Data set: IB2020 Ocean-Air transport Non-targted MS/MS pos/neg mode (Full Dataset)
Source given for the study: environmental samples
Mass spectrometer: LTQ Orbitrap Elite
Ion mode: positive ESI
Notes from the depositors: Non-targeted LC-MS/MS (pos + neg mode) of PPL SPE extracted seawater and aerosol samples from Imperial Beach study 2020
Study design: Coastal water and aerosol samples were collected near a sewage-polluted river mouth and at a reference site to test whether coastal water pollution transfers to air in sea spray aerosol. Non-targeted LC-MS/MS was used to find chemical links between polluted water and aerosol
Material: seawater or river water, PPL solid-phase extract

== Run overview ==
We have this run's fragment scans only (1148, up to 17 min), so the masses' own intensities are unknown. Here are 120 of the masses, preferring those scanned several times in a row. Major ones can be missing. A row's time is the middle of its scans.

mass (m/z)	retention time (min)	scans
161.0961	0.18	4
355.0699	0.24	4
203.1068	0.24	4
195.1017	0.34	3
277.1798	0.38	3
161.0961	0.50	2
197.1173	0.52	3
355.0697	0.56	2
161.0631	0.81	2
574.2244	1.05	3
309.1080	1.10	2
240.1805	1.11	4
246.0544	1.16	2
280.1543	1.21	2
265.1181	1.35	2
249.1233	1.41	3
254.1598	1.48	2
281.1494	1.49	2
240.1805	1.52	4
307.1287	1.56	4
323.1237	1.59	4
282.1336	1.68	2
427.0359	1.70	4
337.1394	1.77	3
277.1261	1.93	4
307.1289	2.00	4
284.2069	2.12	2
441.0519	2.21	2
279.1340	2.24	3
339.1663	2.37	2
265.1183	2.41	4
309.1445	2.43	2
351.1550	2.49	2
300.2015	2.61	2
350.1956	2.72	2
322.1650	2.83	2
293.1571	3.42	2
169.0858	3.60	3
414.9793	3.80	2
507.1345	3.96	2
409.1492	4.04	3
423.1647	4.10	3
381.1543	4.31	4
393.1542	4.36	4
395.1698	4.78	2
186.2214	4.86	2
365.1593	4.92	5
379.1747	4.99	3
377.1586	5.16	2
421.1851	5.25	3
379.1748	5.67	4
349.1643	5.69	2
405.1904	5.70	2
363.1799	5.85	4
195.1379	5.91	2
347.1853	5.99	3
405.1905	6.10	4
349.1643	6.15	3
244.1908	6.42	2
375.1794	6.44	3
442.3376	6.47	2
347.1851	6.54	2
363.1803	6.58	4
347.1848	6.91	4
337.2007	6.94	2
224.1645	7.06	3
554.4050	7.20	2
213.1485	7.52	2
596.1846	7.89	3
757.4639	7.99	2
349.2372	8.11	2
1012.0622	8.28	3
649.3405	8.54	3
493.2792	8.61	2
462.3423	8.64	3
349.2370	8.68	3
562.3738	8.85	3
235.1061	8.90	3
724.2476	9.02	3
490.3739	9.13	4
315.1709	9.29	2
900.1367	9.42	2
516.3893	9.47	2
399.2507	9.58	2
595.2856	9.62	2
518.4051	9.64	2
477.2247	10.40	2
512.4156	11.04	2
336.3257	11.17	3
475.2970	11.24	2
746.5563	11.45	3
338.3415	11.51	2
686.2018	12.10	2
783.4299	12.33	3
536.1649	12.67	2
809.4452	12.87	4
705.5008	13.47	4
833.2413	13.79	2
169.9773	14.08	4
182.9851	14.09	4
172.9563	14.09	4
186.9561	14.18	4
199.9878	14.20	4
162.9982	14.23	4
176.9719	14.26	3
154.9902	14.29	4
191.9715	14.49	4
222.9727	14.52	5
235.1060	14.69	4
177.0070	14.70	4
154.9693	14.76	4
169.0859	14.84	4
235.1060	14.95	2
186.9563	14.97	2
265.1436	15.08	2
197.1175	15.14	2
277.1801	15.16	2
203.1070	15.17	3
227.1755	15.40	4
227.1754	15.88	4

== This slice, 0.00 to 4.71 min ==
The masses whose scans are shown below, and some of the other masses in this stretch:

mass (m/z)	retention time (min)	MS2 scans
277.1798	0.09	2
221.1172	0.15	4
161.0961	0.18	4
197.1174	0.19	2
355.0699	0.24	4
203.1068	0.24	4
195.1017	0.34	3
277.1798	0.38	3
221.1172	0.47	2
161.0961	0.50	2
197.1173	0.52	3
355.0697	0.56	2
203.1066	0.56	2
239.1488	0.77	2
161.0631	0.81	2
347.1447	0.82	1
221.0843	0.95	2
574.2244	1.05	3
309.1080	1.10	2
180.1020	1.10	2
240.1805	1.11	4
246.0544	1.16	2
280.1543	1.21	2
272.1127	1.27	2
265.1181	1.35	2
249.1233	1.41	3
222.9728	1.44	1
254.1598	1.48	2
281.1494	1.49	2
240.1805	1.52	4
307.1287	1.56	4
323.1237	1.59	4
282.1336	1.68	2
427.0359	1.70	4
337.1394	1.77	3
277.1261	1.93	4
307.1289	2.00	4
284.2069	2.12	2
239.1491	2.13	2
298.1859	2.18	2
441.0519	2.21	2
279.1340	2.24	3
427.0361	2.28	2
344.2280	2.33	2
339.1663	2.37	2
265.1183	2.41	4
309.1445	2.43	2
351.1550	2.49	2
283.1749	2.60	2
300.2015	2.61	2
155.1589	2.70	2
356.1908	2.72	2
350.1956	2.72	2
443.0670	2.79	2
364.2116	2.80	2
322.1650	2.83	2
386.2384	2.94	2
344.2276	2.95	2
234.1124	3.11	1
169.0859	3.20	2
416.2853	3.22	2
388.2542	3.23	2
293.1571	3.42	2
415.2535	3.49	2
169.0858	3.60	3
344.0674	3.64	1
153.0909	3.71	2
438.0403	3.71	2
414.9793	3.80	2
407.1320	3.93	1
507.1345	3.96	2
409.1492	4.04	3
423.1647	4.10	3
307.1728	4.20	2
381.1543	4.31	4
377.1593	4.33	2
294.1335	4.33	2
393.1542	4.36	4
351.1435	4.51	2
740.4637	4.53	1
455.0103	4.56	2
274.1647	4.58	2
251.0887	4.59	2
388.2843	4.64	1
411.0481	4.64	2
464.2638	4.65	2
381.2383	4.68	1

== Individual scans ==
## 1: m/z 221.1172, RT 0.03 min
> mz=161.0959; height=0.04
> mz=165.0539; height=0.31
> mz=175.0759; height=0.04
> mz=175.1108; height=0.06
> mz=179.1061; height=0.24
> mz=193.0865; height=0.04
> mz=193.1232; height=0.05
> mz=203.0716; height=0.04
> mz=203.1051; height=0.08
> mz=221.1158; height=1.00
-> Composition C13H17O3+; not identified further. A better scan would help confirm this.
Peak assignments: m/z 221.1158 C13H17O3+ precursor; m/z 203.1051 C13H15O2+ (loss of H2O); m/z 179.1061 C11H15O2+ (loss of C2H2O); m/z 175.1108 C12H15O+ (loss of CH2O2); m/z 165.0539 C9H9O3+ (loss of C4H8); m/z 161.0959 C11H13O+ (loss of C2H4O2)

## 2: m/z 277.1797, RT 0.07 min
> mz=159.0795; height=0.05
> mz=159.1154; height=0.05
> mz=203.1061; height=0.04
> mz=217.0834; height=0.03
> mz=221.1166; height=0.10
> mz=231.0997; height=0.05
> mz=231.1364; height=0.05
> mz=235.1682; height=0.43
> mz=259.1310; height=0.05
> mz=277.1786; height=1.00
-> C17H25O3+; most likely C17H24O3 as [M+H]+. No structure assigned.
Peak assignments: m/z 277.1786 C17H25O3+ precursor; m/z 235.1682 C15H23O2+ (loss of C2H2O); m/z 231.1364 C15H19O2+ (loss of C2H6O); m/z 221.1166 C13H17O3+ (loss of C4H8); m/z 203.1061 C13H15O2+ (loss of C4H10O); m/z 159.1154 C12H15+; m/z 159.0795 C11H11O+
Possible structures for C17H24O3 [M+H]+ (probability): (2,6-ditert-butyl-4-formylphenyl) acetate, CC(=O)Oc1c(C(C)(C)C)cc(C=O)cc1C(C)(C)C 0.08; 1-(3,5-ditert-butyl-4-hydroxyphenyl)propane-1,2-dione, CC(=O)C(=O)c1cc(C(C)(C)C)c(O)c(C(C)(C)C)c1 0.06; not listed 0.86

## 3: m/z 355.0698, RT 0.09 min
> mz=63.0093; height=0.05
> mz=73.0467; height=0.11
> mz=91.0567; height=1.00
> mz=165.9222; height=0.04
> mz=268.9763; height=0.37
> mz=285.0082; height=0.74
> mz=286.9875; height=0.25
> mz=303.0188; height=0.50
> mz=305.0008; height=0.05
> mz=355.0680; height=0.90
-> Reads as siloxane background ion. A better scan would help confirm this.

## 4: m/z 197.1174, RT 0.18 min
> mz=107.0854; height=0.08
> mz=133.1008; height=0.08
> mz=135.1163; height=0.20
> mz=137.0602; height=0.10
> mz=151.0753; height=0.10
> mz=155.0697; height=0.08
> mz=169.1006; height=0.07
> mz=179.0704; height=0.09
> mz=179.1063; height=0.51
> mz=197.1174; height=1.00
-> [M+H]+ of C11H16O3; probably Loliolide, CC1(C)CC(O)CC2(C)OC(=O)C=C12 or a near isomer.
Peak assignments: m/z 197.1174 C11H17O3+ precursor; m/z 179.1063 C11H15O2+ (loss of H2O); m/z 155.0697 C8H11O3+ (loss of C3H6); m/z 151.0753 C9H11O2+ (loss of C2H6O); m/z 135.1163 C10H15+ (loss of CH2O3); m/z 133.1008 C10H13+ (loss of CH2O2 + H2O); m/z 107.0854 C8H11+ (loss of C3H6O3)
Possible structures for C11H16O3 [M+H]+ (probability): Loliolide, CC1(C)CC(O)CC2(C)OC(=O)C=C12 0.44; not listed 0.56

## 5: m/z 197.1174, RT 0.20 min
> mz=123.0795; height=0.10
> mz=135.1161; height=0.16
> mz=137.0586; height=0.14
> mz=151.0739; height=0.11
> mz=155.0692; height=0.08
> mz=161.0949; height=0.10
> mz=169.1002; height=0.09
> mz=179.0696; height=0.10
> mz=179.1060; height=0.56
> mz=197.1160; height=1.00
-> [M+H]+ of C11H16O3; probably Loliolide, CC1(C)CC(O)CC2(C)OC(=O)C=C12 or a near isomer.
Peak assignments: m/z 197.1160 C11H17O3+ precursor; m/z 179.1060 C11H15O2+ (loss of H2O); m/z 161.0949 C11H13O+ (loss of 2 H2O); m/z 155.0692 C8H11O3+ (loss of C3H6); m/z 151.0739 C9H11O2+ (loss of C2H6O); m/z 137.0586 C8H9O2+ (loss of C3H8O); m/z 135.1161 C10H15+ (loss of CH2O3); m/z 123.0795 C8H11O+ (loss of C3H6O2)
Possible structures for C11H16O3 [M+H]+ (probability): Loliolide, CC1(C)CC(O)CC2(C)OC(=O)C=C12 0.44; not listed 0.56

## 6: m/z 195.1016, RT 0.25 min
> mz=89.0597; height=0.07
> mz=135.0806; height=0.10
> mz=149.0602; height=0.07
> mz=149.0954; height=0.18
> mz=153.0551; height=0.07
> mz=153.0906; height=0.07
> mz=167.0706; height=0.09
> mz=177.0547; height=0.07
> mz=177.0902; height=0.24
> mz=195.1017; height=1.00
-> C11H15O3+; most likely C11H14O3 as [M+H]+. No structure assigned. A better scan would help confirm this.
Peak assignments: m/z 195.1017 C11H15O3+ precursor; m/z 177.0902 C11H13O2+ (loss of H2O); m/z 153.0906 C9H13O2+ (loss of C2H2O); m/z 149.0954 C10H13O+ (loss of CH2O2); m/z 135.0806 C9H11O+ (loss of C2H4O2)

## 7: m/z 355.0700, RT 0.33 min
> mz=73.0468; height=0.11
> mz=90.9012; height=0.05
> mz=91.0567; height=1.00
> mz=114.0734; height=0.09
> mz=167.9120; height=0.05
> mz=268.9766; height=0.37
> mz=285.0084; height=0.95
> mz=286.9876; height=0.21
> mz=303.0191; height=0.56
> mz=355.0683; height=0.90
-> Reads as siloxane background ion. A better scan would help confirm this.

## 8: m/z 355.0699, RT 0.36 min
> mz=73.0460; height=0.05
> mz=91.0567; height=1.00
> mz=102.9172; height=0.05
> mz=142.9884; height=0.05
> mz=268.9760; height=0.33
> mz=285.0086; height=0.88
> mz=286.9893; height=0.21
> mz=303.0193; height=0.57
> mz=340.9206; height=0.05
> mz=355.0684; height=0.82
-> Reads as siloxane background ion. A better scan would help confirm this.

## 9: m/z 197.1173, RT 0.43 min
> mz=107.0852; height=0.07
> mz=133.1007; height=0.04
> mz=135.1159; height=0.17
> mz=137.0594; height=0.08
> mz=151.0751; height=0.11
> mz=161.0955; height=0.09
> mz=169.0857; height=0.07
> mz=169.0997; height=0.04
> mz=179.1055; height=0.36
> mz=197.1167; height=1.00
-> [M+H]+ of C11H16O3; probably Loliolide, CC1(C)CC(O)CC2(C)OC(=O)C=C12 or a near isomer.
Peak assignments: m/z 197.1167 C11H17O3+ precursor; m/z 179.1055 C11H15O2+ (loss of H2O); m/z 169.0857 C9H13O3+ (loss of C2H4); m/z 161.0955 C11H13O+ (loss of 2 H2O); m/z 151.0751 C9H11O2+ (loss of C2H6O); m/z 137.0594 C8H9O2+ (loss of C3H8O); m/z 135.1159 C10H15+ (loss of CH2O3); m/z 133.1007 C10H13+ (loss of CH2O2 + H2O); m/z 107.0852 C8H11+ (loss of C3H6O3)
Possible structures for C11H16O3 [M+H]+ (probability): Loliolide, CC1(C)CC(O)CC2(C)OC(=O)C=C12 0.44; not listed 0.56

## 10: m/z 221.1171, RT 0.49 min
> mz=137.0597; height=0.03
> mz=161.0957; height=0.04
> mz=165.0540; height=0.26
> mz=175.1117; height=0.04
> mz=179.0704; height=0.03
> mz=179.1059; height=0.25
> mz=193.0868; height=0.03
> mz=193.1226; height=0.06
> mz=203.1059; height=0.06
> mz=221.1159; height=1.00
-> C13H17O3+; most likely C13H16O3 as [M+H]+. No structure assigned.
Peak assignments: m/z 221.1159 C13H17O3+ precursor; m/z 203.1059 C13H15O2+ (loss of H2O); m/z 179.1059 C11H15O2+ (loss of C2H2O); m/z 179.0704 C10H11O3+ (loss of C3H6); m/z 175.1117 C12H15O+ (loss of CH2O2); m/z 165.0540 C9H9O3+ (loss of C4H8); m/z 161.0957 C11H13O+ (loss of C2H4O2); m/z 137.0597 C8H9O2+ (loss of C5H8O)

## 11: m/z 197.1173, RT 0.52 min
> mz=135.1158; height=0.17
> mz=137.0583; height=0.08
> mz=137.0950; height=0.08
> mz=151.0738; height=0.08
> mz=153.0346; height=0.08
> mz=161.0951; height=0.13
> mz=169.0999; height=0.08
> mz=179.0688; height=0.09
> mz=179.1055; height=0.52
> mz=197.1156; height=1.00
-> [M+H]+ of C11H16O3, probably Loliolide, CC1(C)CC(O)CC2(C)OC(=O)C=C12. Class: Benzofurans. A better scan would help confirm this.
Peak assignments: m/z 197.1156 C11H17O3+ precursor; m/z 179.1055 C11H15O2+ (loss of H2O); m/z 161.0951 C11H13O+ (loss of 2 H2O); m/z 151.0738 C9H11O2+ (loss of C2H6O); m/z 137.0950 C9H13O+ (loss of C2H4O2); m/z 137.0583 C8H9O2+ (loss of C3H8O); m/z 135.1158 C10H15+ (loss of CH2O3)
Possible structures for C11H16O3 [M+H]+ (probability): Loliolide, CC1(C)CC(O)CC2(C)OC(=O)C=C12 0.82; not listed 0.18

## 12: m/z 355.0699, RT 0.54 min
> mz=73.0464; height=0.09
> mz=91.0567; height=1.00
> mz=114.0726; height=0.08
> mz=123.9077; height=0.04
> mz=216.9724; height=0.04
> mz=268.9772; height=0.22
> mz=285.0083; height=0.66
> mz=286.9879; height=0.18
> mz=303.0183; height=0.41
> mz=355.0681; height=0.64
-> Reads as inorganic or metal-containing ion. A better scan would help confirm this.

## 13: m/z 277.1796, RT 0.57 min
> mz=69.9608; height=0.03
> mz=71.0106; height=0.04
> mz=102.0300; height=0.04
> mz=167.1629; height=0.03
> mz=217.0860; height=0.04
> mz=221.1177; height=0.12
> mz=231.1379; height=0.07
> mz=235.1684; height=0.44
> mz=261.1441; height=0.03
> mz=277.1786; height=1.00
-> Composition C17H25O3+; not identified further. A better scan would help confirm this.
Peak assignments: m/z 277.1786 C17H25O3+ precursor; m/z 235.1684 C15H23O2+ (loss of C2H2O); m/z 231.1379 C15H19O2+ (loss of C2H6O)

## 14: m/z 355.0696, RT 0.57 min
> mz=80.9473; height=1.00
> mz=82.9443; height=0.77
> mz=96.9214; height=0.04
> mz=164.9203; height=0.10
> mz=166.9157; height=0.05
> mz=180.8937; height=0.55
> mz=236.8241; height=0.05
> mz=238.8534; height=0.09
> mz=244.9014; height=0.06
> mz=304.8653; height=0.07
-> Reads as inorganic or metal-containing ion.

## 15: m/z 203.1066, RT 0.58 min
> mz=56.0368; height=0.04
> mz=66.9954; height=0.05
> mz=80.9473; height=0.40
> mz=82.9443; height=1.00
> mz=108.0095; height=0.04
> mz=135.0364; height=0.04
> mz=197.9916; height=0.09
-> Composition C13H15O2+; not identified further. A better scan would help confirm this.

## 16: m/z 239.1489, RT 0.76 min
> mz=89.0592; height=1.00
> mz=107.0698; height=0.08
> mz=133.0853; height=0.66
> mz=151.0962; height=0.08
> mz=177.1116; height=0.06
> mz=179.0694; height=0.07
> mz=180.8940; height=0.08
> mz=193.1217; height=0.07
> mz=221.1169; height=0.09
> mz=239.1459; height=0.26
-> [M+H]+ of C10H22O6; best candidate, uncertain: pentaethylene glycol, OCCOCCOCCOCCOCCO. Class: Organooxygen compounds.
Peak assignments: m/z 239.1459 C10H23O6+ precursor; m/z 177.1116 C8H17O4+ (loss of C2H6O2); m/z 151.0962 C6H15O4+ (loss of C4H8O2); m/z 133.0853 C6H13O3+; m/z 107.0698 C4H11O3+; m/z 89.0592 C4H9O2+
Possible structures for C10H22O6 [M+H]+ (probability): pentaethylene glycol, OCCOCCOCCOCCOCCO 0.59; not listed 0.41

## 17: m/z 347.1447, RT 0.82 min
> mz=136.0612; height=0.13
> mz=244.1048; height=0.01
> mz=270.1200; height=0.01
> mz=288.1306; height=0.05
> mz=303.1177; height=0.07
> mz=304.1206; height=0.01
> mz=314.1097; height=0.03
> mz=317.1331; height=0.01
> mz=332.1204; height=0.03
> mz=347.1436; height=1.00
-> Composition C14H23N2O8+; not identified further. Class: Carboxylic acids and derivatives.
Peak assignments: m/z 347.1436 C14H23N2O8+ precursor; m/z 332.1204 C13H20N2O8+•; m/z 317.1331 C13H21N2O7+ (loss of CH2O); m/z 314.1097 C13H18N2O7+•; m/z 303.1177 C12H19N2O7+ (loss of C2H4O); m/z 288.1306 C12H20N2O6+•

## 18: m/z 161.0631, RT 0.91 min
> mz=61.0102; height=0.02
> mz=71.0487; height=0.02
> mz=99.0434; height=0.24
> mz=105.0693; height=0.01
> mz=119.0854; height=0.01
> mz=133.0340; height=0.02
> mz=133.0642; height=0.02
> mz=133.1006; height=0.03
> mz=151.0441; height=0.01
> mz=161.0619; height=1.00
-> Tentative composition C7H13O2S+. This spectrum alone may not be enough to confirm it.
Peak assignments: m/z 161.0619 C7H13O2S+ precursor; m/z 99.0434 C5H7O2+ (loss of C2H6S); m/z 71.0487 C4H7O+ (loss of C3H6OS); m/z 61.0102 C2H5S+

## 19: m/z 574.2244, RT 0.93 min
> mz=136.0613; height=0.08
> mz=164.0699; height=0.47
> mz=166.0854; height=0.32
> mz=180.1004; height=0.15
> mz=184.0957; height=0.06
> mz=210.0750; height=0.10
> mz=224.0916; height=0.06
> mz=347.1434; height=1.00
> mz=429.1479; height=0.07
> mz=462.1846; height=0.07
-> Low-mass fragments fit 136.0613 C5H6N5+.

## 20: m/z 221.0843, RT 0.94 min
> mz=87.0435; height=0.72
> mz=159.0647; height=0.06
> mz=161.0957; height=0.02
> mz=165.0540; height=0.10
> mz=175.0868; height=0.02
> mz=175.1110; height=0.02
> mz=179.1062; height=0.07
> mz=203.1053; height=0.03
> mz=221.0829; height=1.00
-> Tentative composition C9H17O4S+. This spectrum alone may not be enough to confirm it.
Peak assignments: m/z 221.0829 C9H17O4S+ precursor; m/z 159.0647 C7H11O4+ (loss of C2H6S); m/z 87.0435 C4H7O2+

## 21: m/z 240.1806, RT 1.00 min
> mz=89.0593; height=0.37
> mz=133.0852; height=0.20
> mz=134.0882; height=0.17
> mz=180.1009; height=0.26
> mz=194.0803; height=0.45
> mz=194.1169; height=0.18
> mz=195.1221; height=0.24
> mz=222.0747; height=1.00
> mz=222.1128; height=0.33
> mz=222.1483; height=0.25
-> Composition C10H26NO5+; not identified further. A better scan would help confirm this.

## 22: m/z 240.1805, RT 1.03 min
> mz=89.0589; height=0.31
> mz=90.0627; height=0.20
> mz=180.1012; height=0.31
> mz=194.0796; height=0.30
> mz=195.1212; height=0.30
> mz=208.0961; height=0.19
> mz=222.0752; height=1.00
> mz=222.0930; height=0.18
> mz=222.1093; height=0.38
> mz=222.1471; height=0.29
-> Composition C10H26NO5+; not identified further. A better scan would help confirm this.

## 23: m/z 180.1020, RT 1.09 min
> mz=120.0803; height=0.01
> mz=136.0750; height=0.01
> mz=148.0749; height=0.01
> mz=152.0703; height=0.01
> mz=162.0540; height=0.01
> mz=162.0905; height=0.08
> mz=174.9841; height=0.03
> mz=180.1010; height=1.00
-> C10H14NO2+; most likely C10H13NO2 as [M+H]+. No structure assigned.
Peak assignments: m/z 180.1010 C10H14NO2+ precursor; m/z 162.0905 C10H12NO+ (loss of H2O); m/z 152.0703 C8H10NO2+ (loss of C2H4); m/z 148.0749 C9H10NO+ (loss of CH4O); m/z 136.0750 C8H10NO+ (loss of C2H4O); m/z 120.0803 C8H10N+ (loss of C2H4O2)
Possible structures for C10H13NO2 [M+H]+ (probability): fusaric acid, CCCCc1ccc(C(=O)O)nc1 0.07; CC(O)=C1CC(=O)C2=C1CCCN2 0.06; not listed 0.87

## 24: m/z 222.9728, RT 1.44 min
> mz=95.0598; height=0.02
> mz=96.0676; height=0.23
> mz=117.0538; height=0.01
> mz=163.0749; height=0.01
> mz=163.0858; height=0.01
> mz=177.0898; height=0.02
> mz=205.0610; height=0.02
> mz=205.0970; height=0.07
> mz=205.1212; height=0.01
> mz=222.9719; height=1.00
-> Unassigned.

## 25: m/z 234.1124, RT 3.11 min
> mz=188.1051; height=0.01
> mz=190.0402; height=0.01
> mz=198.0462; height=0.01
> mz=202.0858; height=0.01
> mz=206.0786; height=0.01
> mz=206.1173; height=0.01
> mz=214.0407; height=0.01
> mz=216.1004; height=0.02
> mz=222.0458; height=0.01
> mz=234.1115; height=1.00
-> Tentative composition C13H16NO3+. This spectrum alone may not be enough to confirm it.

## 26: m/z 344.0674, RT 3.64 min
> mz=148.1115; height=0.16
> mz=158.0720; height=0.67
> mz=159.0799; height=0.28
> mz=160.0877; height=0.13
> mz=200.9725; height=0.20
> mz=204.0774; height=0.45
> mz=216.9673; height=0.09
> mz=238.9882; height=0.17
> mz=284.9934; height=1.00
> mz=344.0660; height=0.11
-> Neutral losses: C3H9N to 284.9934.

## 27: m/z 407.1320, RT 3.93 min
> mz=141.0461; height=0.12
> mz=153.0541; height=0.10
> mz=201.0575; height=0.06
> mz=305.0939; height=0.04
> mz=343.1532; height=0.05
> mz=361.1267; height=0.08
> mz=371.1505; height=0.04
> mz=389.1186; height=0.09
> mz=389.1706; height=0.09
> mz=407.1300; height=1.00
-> Reads as metal adduct ion.

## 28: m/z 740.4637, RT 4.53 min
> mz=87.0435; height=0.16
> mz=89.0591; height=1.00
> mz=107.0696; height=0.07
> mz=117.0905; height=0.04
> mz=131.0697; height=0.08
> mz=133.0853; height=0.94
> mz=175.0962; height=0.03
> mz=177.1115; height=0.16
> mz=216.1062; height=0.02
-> [M+NH4]+ of C32H66O17, probably HO-PEG16-OH, OCCOCCOCCOCCOCCOCCOCCOCCOCCOCCOCCOCCOCCOCCOCCOCCO. Class: Organooxygen compounds.
Peak assignments: m/z 177.1115 C8H17O4+; m/z 133.0853 C6H13O3+; m/z 131.0697 C6H11O3+; m/z 107.0696 C4H11O3+; m/z 89.0591 C4H9O2+; m/z 87.0435 C4H7O2+
Possible structures for C32H66O17 [M+NH4]+ (probability): HO-PEG16-OH, OCCOCCOCCOCCOCCOCCOCCOCCOCCOCCOCCOCCOCCOCCOCCOCCO 0.84; not listed 0.16

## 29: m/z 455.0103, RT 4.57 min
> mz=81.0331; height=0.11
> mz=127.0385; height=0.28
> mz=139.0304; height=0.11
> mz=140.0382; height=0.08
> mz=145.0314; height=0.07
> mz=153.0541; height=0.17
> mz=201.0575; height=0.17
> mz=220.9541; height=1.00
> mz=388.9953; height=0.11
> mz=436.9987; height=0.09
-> Low-mass fragments fit 153.0541 C8H9O3+, 127.0385 C6H7O3+, 81.0331 C5H5O+.

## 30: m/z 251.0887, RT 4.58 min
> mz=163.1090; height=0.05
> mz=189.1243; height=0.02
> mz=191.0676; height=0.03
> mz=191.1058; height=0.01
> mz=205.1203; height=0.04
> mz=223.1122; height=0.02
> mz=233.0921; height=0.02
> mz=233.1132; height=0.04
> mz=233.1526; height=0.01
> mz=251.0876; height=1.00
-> Tentative composition C11H16NaO5+. Another ion of the same compound would help confirm this.

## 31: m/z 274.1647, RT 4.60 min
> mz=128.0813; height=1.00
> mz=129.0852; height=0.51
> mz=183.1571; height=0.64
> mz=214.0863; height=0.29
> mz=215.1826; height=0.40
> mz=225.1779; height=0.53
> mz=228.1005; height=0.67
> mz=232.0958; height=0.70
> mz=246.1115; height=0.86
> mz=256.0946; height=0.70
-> Composition C13H24NO5+; not identified further. A better scan would help confirm this.

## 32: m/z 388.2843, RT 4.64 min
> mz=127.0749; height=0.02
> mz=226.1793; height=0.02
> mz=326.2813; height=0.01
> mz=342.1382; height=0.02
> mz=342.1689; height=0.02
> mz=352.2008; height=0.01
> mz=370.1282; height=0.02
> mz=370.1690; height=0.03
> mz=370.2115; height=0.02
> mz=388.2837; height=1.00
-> Tentative composition C24H38NO3+.

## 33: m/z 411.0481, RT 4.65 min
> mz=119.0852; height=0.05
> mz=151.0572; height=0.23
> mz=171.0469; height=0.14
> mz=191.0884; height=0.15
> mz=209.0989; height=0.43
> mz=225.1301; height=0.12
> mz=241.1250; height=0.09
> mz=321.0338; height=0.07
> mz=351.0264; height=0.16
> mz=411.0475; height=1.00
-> Neutral losses: C2H4O2 to 351.0264. Candidate ion formulas, none certain: C16H20BrN4O2S+ 0.60. The first would be C16H19BrN4O2S as [M+H]+. Assuming C16H20BrN4O2S+: fragment formulas: 351.0264 C14H16BrN4S+, 321.0338 C13H14BrN4O+, 209.0989 C12H17OS+, 191.0884 C12H15S+, 171.0469 C8H11O2S+, 151.0572 C9H11S+, 119.0852 C9H11+.

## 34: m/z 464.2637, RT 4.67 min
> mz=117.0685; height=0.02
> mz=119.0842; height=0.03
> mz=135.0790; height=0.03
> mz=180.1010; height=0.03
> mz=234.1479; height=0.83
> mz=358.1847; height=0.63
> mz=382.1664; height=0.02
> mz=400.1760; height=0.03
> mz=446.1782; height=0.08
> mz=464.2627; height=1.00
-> Tentative composition C25H38NO7+.
Peak assignments: m/z 464.2627 C25H38NO7+ precursor; m/z 358.1847 C17H28NO7+; m/z 234.1479 C14H20NO2+

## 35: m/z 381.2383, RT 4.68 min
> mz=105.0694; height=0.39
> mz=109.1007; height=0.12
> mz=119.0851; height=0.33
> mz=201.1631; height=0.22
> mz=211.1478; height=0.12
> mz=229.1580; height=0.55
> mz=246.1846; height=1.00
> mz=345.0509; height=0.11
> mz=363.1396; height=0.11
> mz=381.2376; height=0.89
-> Low-mass fragments fit 119.0851 C9H11+, 109.1007 C8H13+, 105.0694 C8H9+. Candidate ion formulas, none certain: C20H33N2O5+ 0.43.

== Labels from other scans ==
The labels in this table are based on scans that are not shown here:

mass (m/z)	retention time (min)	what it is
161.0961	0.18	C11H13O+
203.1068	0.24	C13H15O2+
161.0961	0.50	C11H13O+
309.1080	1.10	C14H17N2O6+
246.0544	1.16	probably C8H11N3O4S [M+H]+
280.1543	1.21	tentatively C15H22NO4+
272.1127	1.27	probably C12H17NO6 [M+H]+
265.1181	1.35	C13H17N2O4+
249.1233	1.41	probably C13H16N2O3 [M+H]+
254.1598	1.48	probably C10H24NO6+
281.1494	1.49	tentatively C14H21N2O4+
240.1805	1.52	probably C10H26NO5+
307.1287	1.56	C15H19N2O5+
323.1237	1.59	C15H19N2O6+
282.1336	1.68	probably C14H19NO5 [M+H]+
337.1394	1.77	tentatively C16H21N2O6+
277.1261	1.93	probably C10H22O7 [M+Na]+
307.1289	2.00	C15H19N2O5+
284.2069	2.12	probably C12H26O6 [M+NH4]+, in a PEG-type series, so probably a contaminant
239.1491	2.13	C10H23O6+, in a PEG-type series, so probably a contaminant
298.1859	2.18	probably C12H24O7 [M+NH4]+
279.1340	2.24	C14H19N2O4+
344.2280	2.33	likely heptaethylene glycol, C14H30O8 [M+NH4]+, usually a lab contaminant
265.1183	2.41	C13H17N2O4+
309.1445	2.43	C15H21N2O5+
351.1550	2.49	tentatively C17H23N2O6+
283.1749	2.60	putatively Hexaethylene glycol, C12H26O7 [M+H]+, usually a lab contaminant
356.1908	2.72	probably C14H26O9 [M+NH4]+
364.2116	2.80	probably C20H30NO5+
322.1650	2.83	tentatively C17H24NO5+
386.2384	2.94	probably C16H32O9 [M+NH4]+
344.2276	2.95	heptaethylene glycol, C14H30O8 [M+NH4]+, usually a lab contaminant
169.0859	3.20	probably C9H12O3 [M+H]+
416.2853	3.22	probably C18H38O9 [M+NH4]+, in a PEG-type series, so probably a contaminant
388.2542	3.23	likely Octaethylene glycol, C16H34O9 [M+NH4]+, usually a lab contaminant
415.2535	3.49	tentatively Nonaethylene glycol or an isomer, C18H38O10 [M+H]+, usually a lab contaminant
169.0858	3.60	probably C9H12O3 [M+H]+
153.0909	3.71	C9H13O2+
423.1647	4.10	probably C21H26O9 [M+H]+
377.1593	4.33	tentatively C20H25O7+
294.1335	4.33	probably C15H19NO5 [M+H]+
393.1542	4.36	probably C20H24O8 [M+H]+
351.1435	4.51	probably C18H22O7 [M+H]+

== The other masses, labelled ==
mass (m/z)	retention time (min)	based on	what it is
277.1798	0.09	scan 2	probably C17H24O3 [M+H]+
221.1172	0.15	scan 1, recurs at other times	probably C13H17O3+ (perhaps background, or a peak's tail)
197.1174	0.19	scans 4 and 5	likely Loliolide or an isomer, C11H16O3 [M+H]+
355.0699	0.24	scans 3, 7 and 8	probably a siloxane background ion
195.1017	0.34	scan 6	probably C11H14O3 [M+H]+
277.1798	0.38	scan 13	probably C17H25O3+
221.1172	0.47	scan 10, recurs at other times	probably C13H16O3 [M+H]+ (perhaps background, or a peak's tail)
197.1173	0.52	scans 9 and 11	likely Loliolide or an isomer, C11H16O3 [M+H]+
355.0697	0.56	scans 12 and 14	probably an inorganic or metal-containing ion
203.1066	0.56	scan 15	probably C13H15O2+
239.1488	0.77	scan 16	tentatively pentaethylene glycol, C10H22O6 [M+H]+, usually a lab contaminant
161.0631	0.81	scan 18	tentatively C7H13O2S+
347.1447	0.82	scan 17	C14H23N2O8+
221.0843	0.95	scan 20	tentatively C9H17O4S+
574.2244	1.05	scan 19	unlabelled
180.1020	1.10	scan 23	probably C10H13NO2 [M+H]+
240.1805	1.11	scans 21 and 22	probably C10H26NO5+
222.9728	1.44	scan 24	unlabelled
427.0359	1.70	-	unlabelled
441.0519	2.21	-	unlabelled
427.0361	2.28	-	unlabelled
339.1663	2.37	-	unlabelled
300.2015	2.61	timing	probably [M+NH4]+ of the molecule that gives 283.1749 (putatively Hexaethylene glycol), usually a lab contaminant
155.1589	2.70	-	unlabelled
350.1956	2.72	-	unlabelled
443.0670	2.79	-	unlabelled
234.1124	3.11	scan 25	tentatively C13H16NO3+
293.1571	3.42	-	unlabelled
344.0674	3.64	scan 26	unlabelled
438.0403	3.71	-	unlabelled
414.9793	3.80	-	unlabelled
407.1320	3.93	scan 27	probably a metal adduct ion
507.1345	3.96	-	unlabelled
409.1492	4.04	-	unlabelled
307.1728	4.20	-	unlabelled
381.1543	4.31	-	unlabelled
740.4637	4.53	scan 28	likely HO-PEG16-OH, C32H66O17 [M+NH4]+, usually a lab contaminant
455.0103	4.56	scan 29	unlabelled
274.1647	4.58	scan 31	probably C13H24NO5+
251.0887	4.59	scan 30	tentatively C11H16NaO5+
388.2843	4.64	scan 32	tentatively C24H38NO3+
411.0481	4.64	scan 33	unlabelled
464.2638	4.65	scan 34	tentatively C25H38NO7+
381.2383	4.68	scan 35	unlabelled

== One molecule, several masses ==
- At 2.60 min, 2 masses probably come from one molecule, putatively Hexaethylene glycol (C12H26O7), usually a lab contaminant: 283.1749 [M+H]+ and 300.2015 [M+NH4]+.